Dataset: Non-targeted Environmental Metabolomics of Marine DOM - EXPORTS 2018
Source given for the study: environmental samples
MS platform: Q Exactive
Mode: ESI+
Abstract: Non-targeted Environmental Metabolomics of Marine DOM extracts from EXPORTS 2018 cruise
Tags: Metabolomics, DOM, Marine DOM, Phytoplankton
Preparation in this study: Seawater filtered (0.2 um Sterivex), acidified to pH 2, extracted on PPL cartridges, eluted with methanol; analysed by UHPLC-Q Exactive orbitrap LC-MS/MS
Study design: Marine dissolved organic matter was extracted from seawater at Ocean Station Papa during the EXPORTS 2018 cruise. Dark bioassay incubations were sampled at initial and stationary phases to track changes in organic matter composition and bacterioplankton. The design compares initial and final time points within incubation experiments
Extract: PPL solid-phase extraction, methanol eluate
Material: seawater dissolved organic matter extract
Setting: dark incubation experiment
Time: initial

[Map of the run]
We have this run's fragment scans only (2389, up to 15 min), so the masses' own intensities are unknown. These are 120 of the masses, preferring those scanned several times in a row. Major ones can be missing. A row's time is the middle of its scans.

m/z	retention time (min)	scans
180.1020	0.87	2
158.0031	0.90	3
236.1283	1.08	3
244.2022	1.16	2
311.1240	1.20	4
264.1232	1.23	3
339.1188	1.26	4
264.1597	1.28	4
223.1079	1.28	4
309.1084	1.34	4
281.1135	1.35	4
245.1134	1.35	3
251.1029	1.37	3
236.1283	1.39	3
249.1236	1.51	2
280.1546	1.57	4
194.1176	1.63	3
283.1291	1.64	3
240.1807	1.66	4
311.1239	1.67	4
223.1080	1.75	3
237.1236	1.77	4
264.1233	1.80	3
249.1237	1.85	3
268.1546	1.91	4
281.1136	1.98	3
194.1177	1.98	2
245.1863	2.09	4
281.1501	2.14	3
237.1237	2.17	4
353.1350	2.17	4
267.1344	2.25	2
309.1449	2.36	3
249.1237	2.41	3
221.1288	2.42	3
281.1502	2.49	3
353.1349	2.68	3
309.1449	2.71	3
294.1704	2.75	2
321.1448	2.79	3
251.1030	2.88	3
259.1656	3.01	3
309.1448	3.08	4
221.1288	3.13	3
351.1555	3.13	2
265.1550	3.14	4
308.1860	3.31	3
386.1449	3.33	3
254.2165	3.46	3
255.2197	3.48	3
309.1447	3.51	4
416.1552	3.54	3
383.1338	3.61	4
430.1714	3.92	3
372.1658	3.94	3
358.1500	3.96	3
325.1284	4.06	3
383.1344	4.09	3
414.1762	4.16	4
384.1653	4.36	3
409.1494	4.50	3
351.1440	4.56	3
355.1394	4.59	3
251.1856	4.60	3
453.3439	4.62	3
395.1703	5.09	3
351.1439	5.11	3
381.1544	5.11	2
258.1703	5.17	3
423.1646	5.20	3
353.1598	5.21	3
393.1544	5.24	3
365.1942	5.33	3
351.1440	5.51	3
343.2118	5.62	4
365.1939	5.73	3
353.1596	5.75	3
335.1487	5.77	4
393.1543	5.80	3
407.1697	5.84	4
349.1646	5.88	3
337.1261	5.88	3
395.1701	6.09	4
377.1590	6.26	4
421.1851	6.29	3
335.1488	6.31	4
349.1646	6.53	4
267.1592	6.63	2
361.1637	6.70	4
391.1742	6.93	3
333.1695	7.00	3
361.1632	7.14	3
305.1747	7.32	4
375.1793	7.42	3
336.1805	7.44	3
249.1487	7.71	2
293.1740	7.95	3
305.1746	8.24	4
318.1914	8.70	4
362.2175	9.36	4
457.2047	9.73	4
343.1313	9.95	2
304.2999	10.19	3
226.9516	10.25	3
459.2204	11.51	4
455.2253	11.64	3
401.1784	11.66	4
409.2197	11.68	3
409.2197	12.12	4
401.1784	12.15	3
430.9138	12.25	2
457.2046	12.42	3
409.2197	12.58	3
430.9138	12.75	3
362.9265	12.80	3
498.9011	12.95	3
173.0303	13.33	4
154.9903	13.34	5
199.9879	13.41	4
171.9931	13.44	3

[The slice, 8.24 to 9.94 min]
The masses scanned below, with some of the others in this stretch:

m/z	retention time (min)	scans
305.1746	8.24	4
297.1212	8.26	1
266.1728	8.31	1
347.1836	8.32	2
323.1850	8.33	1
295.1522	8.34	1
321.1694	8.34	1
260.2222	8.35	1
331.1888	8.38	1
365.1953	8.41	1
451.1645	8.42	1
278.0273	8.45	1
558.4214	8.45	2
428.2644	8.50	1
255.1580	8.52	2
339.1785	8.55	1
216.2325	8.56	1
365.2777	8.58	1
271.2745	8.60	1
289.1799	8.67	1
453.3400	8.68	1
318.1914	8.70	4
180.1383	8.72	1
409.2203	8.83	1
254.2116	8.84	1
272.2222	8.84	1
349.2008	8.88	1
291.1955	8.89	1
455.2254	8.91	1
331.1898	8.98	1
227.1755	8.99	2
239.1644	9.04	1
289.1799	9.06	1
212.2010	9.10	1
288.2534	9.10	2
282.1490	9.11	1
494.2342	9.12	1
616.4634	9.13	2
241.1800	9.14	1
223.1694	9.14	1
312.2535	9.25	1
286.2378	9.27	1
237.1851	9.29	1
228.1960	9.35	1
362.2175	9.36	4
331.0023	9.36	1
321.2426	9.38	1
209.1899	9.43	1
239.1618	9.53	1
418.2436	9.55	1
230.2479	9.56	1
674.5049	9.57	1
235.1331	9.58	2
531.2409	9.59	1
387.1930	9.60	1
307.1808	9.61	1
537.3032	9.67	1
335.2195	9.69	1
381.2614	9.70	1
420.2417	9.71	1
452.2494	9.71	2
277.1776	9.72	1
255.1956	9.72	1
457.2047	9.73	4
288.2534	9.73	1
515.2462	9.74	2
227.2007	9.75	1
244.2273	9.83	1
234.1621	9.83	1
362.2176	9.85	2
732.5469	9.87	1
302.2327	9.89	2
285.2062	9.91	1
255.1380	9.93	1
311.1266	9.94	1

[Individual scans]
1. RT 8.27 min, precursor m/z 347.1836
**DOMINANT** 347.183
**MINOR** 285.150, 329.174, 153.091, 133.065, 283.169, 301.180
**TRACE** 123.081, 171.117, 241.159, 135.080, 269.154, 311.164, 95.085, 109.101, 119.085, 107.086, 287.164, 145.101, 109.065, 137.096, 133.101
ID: Losses from the precursor: H2O to 329.174, 2 H2O to 311.164. Small ions: 171.117 C13H15+, 153.091 C9H13O2+, 145.101 C11H13+, 137.096 C9H13O+, 135.080 C9H11O+, 133.101 C10H13+, 119.085 C9H11+, 109.101 C8H13+, 109.065 C7H9O+, 107.086 C8H11+, 95.085 C7H11+.

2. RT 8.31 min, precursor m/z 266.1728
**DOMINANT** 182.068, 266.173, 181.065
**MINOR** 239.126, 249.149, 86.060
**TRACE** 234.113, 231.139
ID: Ion formula C13H25NNaO3+; adduct and structure open. Another ion of the same compound would help confirm this. Much of the strong signal is not assigned to this ion.

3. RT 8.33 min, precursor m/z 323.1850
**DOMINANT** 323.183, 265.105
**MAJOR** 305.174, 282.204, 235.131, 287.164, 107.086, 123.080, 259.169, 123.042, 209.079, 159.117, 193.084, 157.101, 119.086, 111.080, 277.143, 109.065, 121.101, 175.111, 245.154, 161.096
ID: Best ion formula, uncertain: C18H27O5+.
Fragment ions: m/z 107.086 C8H11+; m/z 109.065 C7H9O+; m/z 111.080 C7H11O+; m/z 119.086 C9H11+; m/z 121.101 C9H13+; m/z 157.101 C12H13+; m/z 159.117 C12H15+; m/z 161.096 C11H13O+; m/z 175.111 C12H15O+; m/z 245.154 C16H21O2+ loss of C2H6O3; m/z 259.169 C17H23O2+ loss of CH2O2 + H2O; m/z 277.143 C16H21O4+ loss of C2H6O; m/z 287.164 C18H23O3+ loss of 2 H2O; m/z 305.174 C18H25O4+ loss of H2O; m/z 323.183 C18H27O5+ precursor

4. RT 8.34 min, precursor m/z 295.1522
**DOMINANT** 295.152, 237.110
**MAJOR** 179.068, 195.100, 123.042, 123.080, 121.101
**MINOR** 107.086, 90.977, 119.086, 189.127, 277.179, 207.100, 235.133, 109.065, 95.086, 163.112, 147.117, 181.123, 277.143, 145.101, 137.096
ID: Best ion formula, uncertain: C14H24NaO5+. Another ion of the same compound would help confirm this.
Fragment ions: m/z 95.086 C7H11+; m/z 107.086 C8H11+; m/z 109.065 C7H9O+; m/z 119.086 C9H11+; m/z 121.101 C9H13+; m/z 123.042 C5H8NaO2+; m/z 137.096 C9H13O+; m/z 145.101 C11H13+; m/z 147.117 C11H15+; m/z 163.112 C11H15O+; m/z 179.068 C8H12NaO3+; m/z 181.123 C11H17O2+; m/z 189.127 C13H17O+; m/z 195.100 C9H16NaO3+; m/z 207.100 C10H16NaO3+ loss of C4H8O2; m/z 235.133 C14H19O3+; m/z 237.110 C11H18NaO4+ loss of C3H6O; m/z 295.152 C14H24NaO5+ precursor

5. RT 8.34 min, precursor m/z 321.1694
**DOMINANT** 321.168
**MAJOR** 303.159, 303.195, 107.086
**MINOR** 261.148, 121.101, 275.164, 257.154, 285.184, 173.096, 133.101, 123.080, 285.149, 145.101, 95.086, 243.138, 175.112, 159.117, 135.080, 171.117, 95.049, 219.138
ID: C18H25O5+; most likely C18H24O5 as [M+H]+. No structure assigned.
Fragment ions: m/z 95.049 C6H7O+; m/z 95.086 C7H11+; m/z 107.086 C8H11+; m/z 121.101 C9H13+; m/z 133.101 C10H13+; m/z 135.080 C9H11O+; m/z 145.101 C11H13+; m/z 159.117 C12H15+; m/z 171.117 C13H15+; m/z 173.096 C12H13O+; m/z 175.112 C12H15O+; m/z 219.138 C14H19O2+; m/z 243.138 C16H19O2+ loss of C2H6O3; m/z 257.154 C17H21O2+ loss of CH2O2 + H2O; m/z 261.148 C16H21O3+ loss of C2H4O2; m/z 275.164 C17H23O3+ loss of CH2O2; m/z 285.149 C18H21O3+ loss of 2 H2O; m/z 303.159 C18H23O4+ loss of H2O; m/z 321.168 C18H25O5+ precursor

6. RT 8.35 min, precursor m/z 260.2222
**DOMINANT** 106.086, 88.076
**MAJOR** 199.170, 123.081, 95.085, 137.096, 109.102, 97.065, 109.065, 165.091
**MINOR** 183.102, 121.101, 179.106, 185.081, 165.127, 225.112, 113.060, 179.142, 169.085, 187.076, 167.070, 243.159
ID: [M+H]+ of C14H29NO3; a weak lead is N,N-bis(2-hydroxyethyl)decanamide, CCCCCCCCCC(=O)N(CCO)CCO or something close to it. Likely class: Fatty Acyls.
Possible structures for C14H29NO3 [M+H]+ (probability): N,N-bis(2-hydroxyethyl)decanamide, CCCCCCCCCC(=O)N(CCO)CCO: 0.16; something else: 0.84
Fragment ions: m/z 88.076 C4H10NO+; m/z 95.085 C7H11+; m/z 97.065 C6H9O+; m/z 106.086 C4H12NO2+; m/z 109.065 C7H9O+; m/z 109.102 C8H13+; m/z 113.060 C6H9O2+; m/z 121.101 C9H13+; m/z 137.096 C9H13O+; m/z 165.127 C11H17O+; m/z 179.142 C12H19O+; m/z 199.170 C12H23O2+ loss of C2H7NO

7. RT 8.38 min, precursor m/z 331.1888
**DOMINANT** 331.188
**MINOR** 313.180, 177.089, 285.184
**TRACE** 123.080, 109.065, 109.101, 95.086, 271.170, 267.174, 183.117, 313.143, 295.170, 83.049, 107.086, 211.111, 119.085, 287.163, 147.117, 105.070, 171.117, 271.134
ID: Losses from the precursor: CH2O2 to 285.184. Small ions: 171.117 C13H15+, 147.117 C11H15+, 119.085 C9H11+, 109.101 C8H13+, 109.065 C7H9O+, 107.086 C8H11+, 105.070 C8H9+, 95.086 C7H11+, 83.049 C5H7O+.

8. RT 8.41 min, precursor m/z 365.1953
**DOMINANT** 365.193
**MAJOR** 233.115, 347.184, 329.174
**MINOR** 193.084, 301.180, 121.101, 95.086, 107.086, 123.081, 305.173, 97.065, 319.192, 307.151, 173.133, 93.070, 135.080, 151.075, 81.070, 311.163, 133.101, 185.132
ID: Losses from the precursor: H2O to 347.184, 2 H2O to 329.174, C2H4O2 to 305.173, CH2O2 + H2O to 301.180. Small ions: 173.133 C13H17+, 135.080 C9H11O+, 133.101 C10H13+, 121.101 C9H13+, 107.086 C8H11+, 97.065 C6H9O+, 95.086 C7H11+, 93.070 C7H9+, 81.070 C6H9+.

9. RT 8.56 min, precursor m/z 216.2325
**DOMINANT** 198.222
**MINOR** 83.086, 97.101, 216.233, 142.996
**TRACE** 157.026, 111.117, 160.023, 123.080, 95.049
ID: Tentatively the lipid SPB 13:0;O (C13H29NO, [M+H]+).
Fragment ions: m/z 83.086 C6H11+; m/z 97.101 C7H13+; m/z 198.222 C13H28N+ loss of H2O; m/z 216.233 C13H30NO+ precursor

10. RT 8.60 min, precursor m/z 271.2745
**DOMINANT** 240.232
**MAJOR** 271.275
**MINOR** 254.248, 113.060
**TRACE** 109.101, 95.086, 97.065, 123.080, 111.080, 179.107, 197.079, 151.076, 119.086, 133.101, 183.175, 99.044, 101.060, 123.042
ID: [M+H]+ of C16H34N2O; a weak lead is N-[3-(methylamino)propyl]dodecanamide, CCCCCCCCCCCC(=O)NCCCNC or something close to it.
Fragment ions: m/z 240.232 C15H30NO+ loss of CH5N; m/z 254.248 C16H32NO+ loss of NH3; m/z 271.275 C16H35N2O+ precursor

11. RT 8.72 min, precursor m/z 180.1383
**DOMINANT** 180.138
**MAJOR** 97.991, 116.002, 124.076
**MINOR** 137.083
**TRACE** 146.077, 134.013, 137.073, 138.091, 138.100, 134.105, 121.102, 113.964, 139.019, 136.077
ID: Ion formula C11H18NO+; adduct and structure open. A better scan would help confirm this.

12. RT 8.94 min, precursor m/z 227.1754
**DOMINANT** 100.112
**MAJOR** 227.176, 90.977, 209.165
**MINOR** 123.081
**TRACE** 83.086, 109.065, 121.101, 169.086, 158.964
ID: C12H23N2O2+; most likely C12H22N2O2 as [M+H]+. No structure assigned.
Possible structures for C12H22N2O2 [M+H]+ (probability): 1,8-diazacyclotetradecane-2,7-dione, O=C1CCCCC(=O)NCCCCCCN1: 0.48; something else: 0.52
Fragment ions: m/z 100.112 C6H14N+; m/z 209.165 C12H21N2O+ loss of H2O; m/z 227.176 C12H23N2O2+ precursor

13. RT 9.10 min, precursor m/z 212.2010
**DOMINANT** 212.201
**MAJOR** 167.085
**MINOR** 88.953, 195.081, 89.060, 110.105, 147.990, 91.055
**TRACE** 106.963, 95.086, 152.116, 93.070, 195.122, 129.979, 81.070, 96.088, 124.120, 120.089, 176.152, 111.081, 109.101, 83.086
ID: Best ion formula, uncertain: C13H26NO+.

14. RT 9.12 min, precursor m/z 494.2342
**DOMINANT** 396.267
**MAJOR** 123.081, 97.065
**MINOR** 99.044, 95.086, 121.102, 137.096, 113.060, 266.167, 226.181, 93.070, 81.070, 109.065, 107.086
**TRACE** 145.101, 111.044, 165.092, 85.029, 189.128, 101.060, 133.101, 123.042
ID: Small ions: 137.096 C9H13O+, 121.102 C9H13+, 113.060 C6H9O2+, 99.044 C5H7O2+, 97.065 C6H9O+, 95.086 C7H11+.

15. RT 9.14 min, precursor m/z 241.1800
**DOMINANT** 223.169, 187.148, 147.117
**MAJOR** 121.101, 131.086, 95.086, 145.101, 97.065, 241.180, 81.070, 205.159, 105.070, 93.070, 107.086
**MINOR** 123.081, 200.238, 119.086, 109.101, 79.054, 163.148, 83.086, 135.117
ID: Tentatively the lipid FA 14:2;O (C14H24O3, [M+H]+).
Fragment ions: m/z 79.054 C6H7+; m/z 81.070 C6H9+; m/z 83.086 C6H11+; m/z 93.070 C7H9+; m/z 95.086 C7H11+; m/z 97.065 C6H9O+; m/z 105.070 C8H9+; m/z 107.086 C8H11+; m/z 109.101 C8H13+; m/z 119.086 C9H11+; m/z 121.101 C9H13+; m/z 131.086 C10H11+; m/z 135.117 C10H15+; m/z 145.101 C11H13+; m/z 147.117 C11H15+; m/z 163.148 C12H19+ loss of C2H6O3; m/z 187.148 C14H19+ loss of 3 H2O; m/z 205.159 C14H21O+ loss of 2 H2O; m/z 223.169 C14H23O2+ loss of H2O; m/z 241.180 C14H25O3+ precursor

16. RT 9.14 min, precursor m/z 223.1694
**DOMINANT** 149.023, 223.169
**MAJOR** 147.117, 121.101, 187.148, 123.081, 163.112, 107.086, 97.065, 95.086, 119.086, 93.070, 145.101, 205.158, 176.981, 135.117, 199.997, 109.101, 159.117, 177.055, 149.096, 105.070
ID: Appears at about the same time as scan 15, and the two masses fit one molecule, C14H24O3, as [M+H]+ there and [M+H-H2O]+ here. The ion is then C14H23O2+.
Fragment ions: m/z 93.070 C7H9+; m/z 95.086 C7H11+; m/z 97.065 C6H9O+; m/z 105.070 C8H9+; m/z 107.086 C8H11+; m/z 109.101 C8H13+; m/z 119.086 C9H11+; m/z 121.101 C9H13+; m/z 135.117 C10H15+ loss of C4H8O2; m/z 145.101 C11H13+; m/z 147.117 C11H15+ loss of C3H8O2; m/z 149.096 C10H13O+ loss of C4H10O; m/z 159.117 C12H15+; m/z 163.112 C11H15O+ loss of C3H8O; m/z 187.148 C14H19+ loss of 2 H2O; m/z 205.158 C14H21O+ loss of H2O; m/z 223.169 C14H23O2+ precursor

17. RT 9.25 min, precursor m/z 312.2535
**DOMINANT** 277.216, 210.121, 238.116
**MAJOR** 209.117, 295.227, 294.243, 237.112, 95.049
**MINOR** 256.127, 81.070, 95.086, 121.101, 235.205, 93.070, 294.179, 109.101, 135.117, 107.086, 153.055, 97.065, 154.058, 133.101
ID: Ion formula C18H34NO3+; adduct and structure open. Much of the strong signal is not assigned to this ion.

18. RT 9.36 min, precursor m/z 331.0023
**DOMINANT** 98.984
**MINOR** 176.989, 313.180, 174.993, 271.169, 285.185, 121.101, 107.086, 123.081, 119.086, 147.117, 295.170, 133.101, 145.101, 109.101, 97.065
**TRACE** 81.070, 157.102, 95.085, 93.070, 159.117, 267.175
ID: Small ions: 121.101 C9H13+, 107.086 C8H11+.

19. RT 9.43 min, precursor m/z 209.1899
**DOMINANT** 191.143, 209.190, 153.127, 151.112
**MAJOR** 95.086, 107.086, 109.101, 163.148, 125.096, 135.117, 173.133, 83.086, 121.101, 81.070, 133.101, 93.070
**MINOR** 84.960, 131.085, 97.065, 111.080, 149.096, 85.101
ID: Ion formula C14H25O+; adduct and structure open.
Fragment ions: m/z 81.070 C6H9+; m/z 83.086 C6H11+; m/z 85.101 C6H13+; m/z 93.070 C7H9+; m/z 95.086 C7H11+; m/z 97.065 C6H9O+; m/z 107.086 C8H11+; m/z 109.101 C8H13+; m/z 111.080 C7H11O+ loss of C7H14; m/z 121.101 C9H13+ loss of C5H12O; m/z 125.096 C8H13O+ loss of C6H12; m/z 135.117 C10H15+ loss of C4H10O; m/z 151.112 C10H15O+ loss of C4H10; m/z 153.127 C10H17O+ loss of C4H8; m/z 163.148 C12H19+ loss of C2H6O; m/z 209.190 C14H25O+ precursor

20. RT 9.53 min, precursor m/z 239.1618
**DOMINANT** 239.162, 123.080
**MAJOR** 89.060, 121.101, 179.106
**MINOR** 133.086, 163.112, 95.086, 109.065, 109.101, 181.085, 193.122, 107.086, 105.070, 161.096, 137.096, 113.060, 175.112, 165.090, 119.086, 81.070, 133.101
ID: Formula candidates: C12H24NaO3+ 0.12. Small ions: 163.112 C11H15O+, 133.086 C6H13O3+, 89.060 C4H9O2+. Possible markers: 133.086 (polyethylene glycol unit), 89.060 (polyethylene glycol unit).

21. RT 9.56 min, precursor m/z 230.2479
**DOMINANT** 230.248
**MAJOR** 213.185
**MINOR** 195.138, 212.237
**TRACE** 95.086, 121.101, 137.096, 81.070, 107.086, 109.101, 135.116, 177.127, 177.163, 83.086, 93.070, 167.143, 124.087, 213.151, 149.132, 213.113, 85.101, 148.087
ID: Best ion formula, uncertain: C14H32NO+.

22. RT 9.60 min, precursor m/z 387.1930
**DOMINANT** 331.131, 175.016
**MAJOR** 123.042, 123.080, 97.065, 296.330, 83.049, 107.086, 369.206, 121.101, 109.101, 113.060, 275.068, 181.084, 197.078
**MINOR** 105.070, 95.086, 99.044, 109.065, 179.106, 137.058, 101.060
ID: Formula candidates: C24H28NaO3+ 0.13. Losses from the precursor: C4H8 to 331.131. Small ions: 121.101 C9H13+, 113.060 C6H9O2+, 109.101 C8H13+, 109.065 C7H9O+, 107.086 C8H11+, 105.070 C8H9+, 101.060 C5H9O2+, 99.044 C5H7O2+, 97.065 C6H9O+, 95.086 C7H11+, 83.049 C5H7O+.

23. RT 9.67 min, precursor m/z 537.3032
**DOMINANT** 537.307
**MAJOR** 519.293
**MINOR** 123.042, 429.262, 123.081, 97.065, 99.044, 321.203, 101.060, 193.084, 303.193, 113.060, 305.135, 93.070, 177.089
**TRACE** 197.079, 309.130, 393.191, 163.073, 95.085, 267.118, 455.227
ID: Formula candidates: C27H46NaO9+ 0.48. Losses from the precursor: H2O to 519.293. Small ions: 113.060 C6H9O2+, 101.060 C5H9O2+, 99.044 C5H7O2+, 97.065 C6H9O+, 95.085 C7H11+, 93.070 C7H9+.

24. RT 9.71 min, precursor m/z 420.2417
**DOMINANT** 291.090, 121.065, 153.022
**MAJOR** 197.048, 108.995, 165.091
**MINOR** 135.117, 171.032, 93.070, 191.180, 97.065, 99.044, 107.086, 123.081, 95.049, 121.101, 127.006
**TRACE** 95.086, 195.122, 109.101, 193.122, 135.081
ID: Likely entsufon, CC(C)(C)CC(C)(C)c1ccc(OCCOCCOCCS(=O)(=O)O)cc1 (C20H34O6S, [M+NH4]+).
Possible structures for C20H34O6S [M+NH4]+ (probability): entsufon, CC(C)(C)CC(C)(C)c1ccc(OCCOCCOCCS(=O)(=O)O)cc1: 0.79; something else: 0.21
Fragment ions: m/z 93.070 C7H9+; m/z 95.049 C6H7O+; m/z 97.065 C6H9O+; m/z 99.044 C5H7O2+; m/z 107.086 C8H11+; m/z 108.995 C2H5O3S+; m/z 121.065 C8H9O+; m/z 121.101 C9H13+; m/z 127.006 C2H7O4S+; m/z 135.117 C10H15+; m/z 153.022 C4H9O4S+; m/z 165.091 C10H13O2+; m/z 171.032 C4H11O5S+; m/z 191.180 C14H23+; m/z 197.048 C6H13O5S+; m/z 291.090 C12H19O6S+

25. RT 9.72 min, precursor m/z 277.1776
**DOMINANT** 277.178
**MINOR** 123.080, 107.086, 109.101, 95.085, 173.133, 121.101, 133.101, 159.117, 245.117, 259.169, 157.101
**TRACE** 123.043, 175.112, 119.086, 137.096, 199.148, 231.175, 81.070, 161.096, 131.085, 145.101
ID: C15H26NaO3+; most likely C15H26O3 as [M+Na]+. No structure assigned.
Fragment ions: m/z 81.070 C6H9+; m/z 95.085 C7H11+; m/z 107.086 C8H11+; m/z 109.101 C8H13+; m/z 119.086 C9H11+; m/z 121.101 C9H13+; m/z 123.043 C7H7O2+; m/z 131.085 C10H11+; m/z 133.101 C10H13+; m/z 137.096 C9H13O+; m/z 145.101 C11H13+; m/z 157.101 C12H13+; m/z 159.117 C12H15+; m/z 173.133 C13H17+; m/z 175.112 C12H15O+; m/z 199.148 C15H19+; m/z 277.178 C15H26NaO3+ precursor

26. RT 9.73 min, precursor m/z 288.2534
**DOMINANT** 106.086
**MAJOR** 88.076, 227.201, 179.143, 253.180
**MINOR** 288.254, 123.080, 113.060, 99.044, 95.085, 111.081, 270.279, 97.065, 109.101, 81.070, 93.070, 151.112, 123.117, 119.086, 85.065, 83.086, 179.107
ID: [M+H]+ of C16H33NO3; a weak lead is Lauryl diethanolamide, CCCCCCCCCCCC(=O)N(CCO)CCO or something close to it.
Fragment ions: m/z 81.070 C6H9+; m/z 83.086 C6H11+; m/z 85.065 C5H9O+; m/z 88.076 C4H10NO+; m/z 93.070 C7H9+; m/z 95.085 C7H11+; m/z 97.065 C6H9O+; m/z 99.044 C5H7O2+; m/z 106.086 C4H12NO2+; m/z 109.101 C8H13+; m/z 111.081 C7H11O+; m/z 113.060 C6H9O2+; m/z 119.086 C9H11+; m/z 123.117 C9H15+; m/z 151.112 C10H15O+; m/z 227.201 C14H27O2+ loss of C2H7NO; m/z 288.254 C16H34NO3+ precursor

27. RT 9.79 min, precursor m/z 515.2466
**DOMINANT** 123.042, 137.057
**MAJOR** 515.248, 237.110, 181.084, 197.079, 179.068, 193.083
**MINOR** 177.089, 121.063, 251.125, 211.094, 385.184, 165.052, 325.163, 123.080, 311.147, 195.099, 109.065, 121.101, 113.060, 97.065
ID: C23H40NaO11+; most likely C23H40O11 as [M+Na]+. No structure assigned.
Fragment ions: m/z 97.065 C6H9O+; m/z 109.065 C7H9O+; m/z 113.060 C6H9O2+; m/z 121.063 C6H10NaO+; m/z 121.101 C9H13+; m/z 123.042 C5H8NaO2+; m/z 137.057 C6H10NaO2+; m/z 165.052 C7H10NaO3+; m/z 177.089 C9H14NaO2+; m/z 179.068 C8H12NaO3+; m/z 181.084 C8H14NaO3+; m/z 193.083 C9H14NaO3+; m/z 195.099 C9H16NaO3+; m/z 197.079 C8H14NaO4+; m/z 211.094 C9H16NaO4+; m/z 237.110 C11H18NaO4+; m/z 251.125 C12H20NaO4+; m/z 311.147 C14H24NaO6+; m/z 325.163 C15H26NaO6+; m/z 385.184 C17H30NaO8+; m/z 515.248 C23H40NaO11+ precursor

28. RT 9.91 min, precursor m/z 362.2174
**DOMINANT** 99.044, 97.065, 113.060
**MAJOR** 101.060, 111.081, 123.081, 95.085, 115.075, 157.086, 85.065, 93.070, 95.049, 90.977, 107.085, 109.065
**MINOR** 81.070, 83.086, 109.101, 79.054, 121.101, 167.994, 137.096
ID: C17H32NO7+; most likely C17H28O7 as [M+NH4]+. No structure assigned.
Fragment ions: m/z 79.054 C6H7+; m/z 81.070 C6H9+; m/z 83.086 C6H11+; m/z 85.065 C5H9O+; m/z 93.070 C7H9+; m/z 95.049 C6H7O+; m/z 95.085 C7H11+; m/z 97.065 C6H9O+; m/z 99.044 C5H7O2+; m/z 101.060 C5H9O2+; m/z 107.085 C8H11+; m/z 109.065 C7H9O+; m/z 109.101 C8H13+; m/z 111.081 C7H11O+; m/z 113.060 C6H9O2+; m/z 115.075 C6H11O2+; m/z 121.101 C9H13+; m/z 137.096 C9H13O+; m/z 157.086 C8H13O3+

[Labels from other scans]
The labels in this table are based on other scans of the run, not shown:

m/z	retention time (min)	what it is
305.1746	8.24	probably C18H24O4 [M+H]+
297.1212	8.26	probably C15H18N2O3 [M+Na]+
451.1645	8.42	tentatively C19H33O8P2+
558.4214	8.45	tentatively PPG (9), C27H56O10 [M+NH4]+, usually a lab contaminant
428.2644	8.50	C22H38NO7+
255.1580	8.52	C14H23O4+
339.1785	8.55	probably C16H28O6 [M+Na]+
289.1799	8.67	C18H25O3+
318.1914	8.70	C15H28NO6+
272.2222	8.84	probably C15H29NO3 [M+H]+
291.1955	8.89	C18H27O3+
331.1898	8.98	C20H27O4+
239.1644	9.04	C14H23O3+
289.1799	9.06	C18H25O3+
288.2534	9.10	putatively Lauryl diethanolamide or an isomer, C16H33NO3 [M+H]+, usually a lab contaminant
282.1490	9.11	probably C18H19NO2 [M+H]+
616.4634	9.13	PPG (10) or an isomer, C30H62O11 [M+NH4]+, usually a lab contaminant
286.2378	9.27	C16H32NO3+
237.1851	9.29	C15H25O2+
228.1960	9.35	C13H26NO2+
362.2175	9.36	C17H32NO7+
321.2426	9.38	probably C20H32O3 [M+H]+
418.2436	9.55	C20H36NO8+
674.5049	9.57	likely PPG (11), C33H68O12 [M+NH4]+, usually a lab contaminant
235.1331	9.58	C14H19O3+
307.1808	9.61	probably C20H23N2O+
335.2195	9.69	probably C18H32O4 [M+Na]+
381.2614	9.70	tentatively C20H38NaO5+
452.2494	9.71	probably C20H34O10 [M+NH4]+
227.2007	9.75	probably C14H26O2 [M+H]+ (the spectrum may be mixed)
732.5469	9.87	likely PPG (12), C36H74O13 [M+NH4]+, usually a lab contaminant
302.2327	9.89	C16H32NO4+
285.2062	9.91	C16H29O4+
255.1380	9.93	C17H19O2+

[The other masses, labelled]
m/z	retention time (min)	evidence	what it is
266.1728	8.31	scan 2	probably C13H25NNaO3+ (the spectrum may be mixed)
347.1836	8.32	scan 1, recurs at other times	unknown (perhaps background, or a peak's tail)
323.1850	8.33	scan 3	tentatively C18H27O5+
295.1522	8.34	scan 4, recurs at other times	tentatively C14H24NaO5+ (perhaps background, or a peak's tail)
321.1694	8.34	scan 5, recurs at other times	probably C18H24O5 [M+H]+ (perhaps background, or a peak's tail)
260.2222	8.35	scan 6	tentatively N,N-bis(2-hydroxyethyl)decanamide or an isomer, C14H29NO3 [M+H]+, usually a lab contaminant
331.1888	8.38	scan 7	unknown
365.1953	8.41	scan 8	unknown
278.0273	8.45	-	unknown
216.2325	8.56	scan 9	tentatively SPB 13:0;O, C13H29NO [M+H]+
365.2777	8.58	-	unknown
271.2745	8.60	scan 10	tentatively N-[3-(methylamino)propyl]dodecanamide or an isomer, C16H34N2O [M+H]+, usually a lab contaminant
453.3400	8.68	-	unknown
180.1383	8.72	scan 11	probably C11H18NO+
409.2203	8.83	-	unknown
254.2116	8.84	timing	probably [M+H-H2O]+ of the molecule that gives 272.2222 (C15H29NO3)
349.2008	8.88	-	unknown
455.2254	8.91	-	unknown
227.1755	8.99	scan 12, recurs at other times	probably C12H22N2O2 [M+H]+ (perhaps background, or a peak's tail)
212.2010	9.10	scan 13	tentatively C13H26NO+
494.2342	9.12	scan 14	unknown
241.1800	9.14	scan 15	tentatively FA 14:2;O, C14H24O3 [M+H]+
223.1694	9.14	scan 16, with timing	probably [M+H-H2O]+ of the molecule that gives 241.1800 (tentatively FA 14:2;O)
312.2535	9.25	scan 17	probably C18H34NO3+ (the spectrum may be mixed)
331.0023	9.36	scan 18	unknown
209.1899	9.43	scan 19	C14H25O+
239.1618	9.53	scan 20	unknown
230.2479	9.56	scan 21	tentatively C14H32NO+
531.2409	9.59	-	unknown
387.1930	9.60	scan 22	unknown
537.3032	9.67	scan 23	unknown
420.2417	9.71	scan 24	likely entsufon, C20H34O6S [M+NH4]+, usually a lab contaminant
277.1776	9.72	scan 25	probably C15H26O3 [M+Na]+
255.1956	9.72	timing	probably [M+H]+ of the molecule that gives 277.1776 (C15H26O3)
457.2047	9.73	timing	probably [M+Na]+ of the molecule that gives 452.2494 (C20H34O10)
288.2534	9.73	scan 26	tentatively Lauryl diethanolamide or an isomer, C16H33NO3 [M+H]+, usually a lab contaminant
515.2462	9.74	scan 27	probably C23H40O11 [M+Na]+
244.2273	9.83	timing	probably [M+NH4]+ of the molecule that gives 227.2007 (C14H26O2)
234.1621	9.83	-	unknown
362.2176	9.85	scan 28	probably C17H28O7 [M+NH4]+
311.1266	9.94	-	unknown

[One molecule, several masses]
- At 8.84 min, 2 masses probably come from one molecule, C15H29NO3: 272.2222 [M+H]+ and 254.2116 [M+H-H2O]+.
- At 9.14 min, 2 masses probably come from one molecule, tentatively FA 14:2;O (C14H24O3): 241.1800 [M+H]+ and 223.1694 [M+H-H2O]+.
- At 9.71 min, 2 masses probably come from one molecule, C20H34O10: 452.2494 [M+NH4]+ and 457.2047 [M+Na]+.
- At 9.72 min, 2 masses probably come from one molecule, C15H26O3: 277.1776 [M+Na]+ and 255.1956 [M+H]+.
- At 9.75 min, 2 masses probably come from one molecule, C14H26O2: 227.2007 [M+H]+ and 244.2273 [M+NH4]+.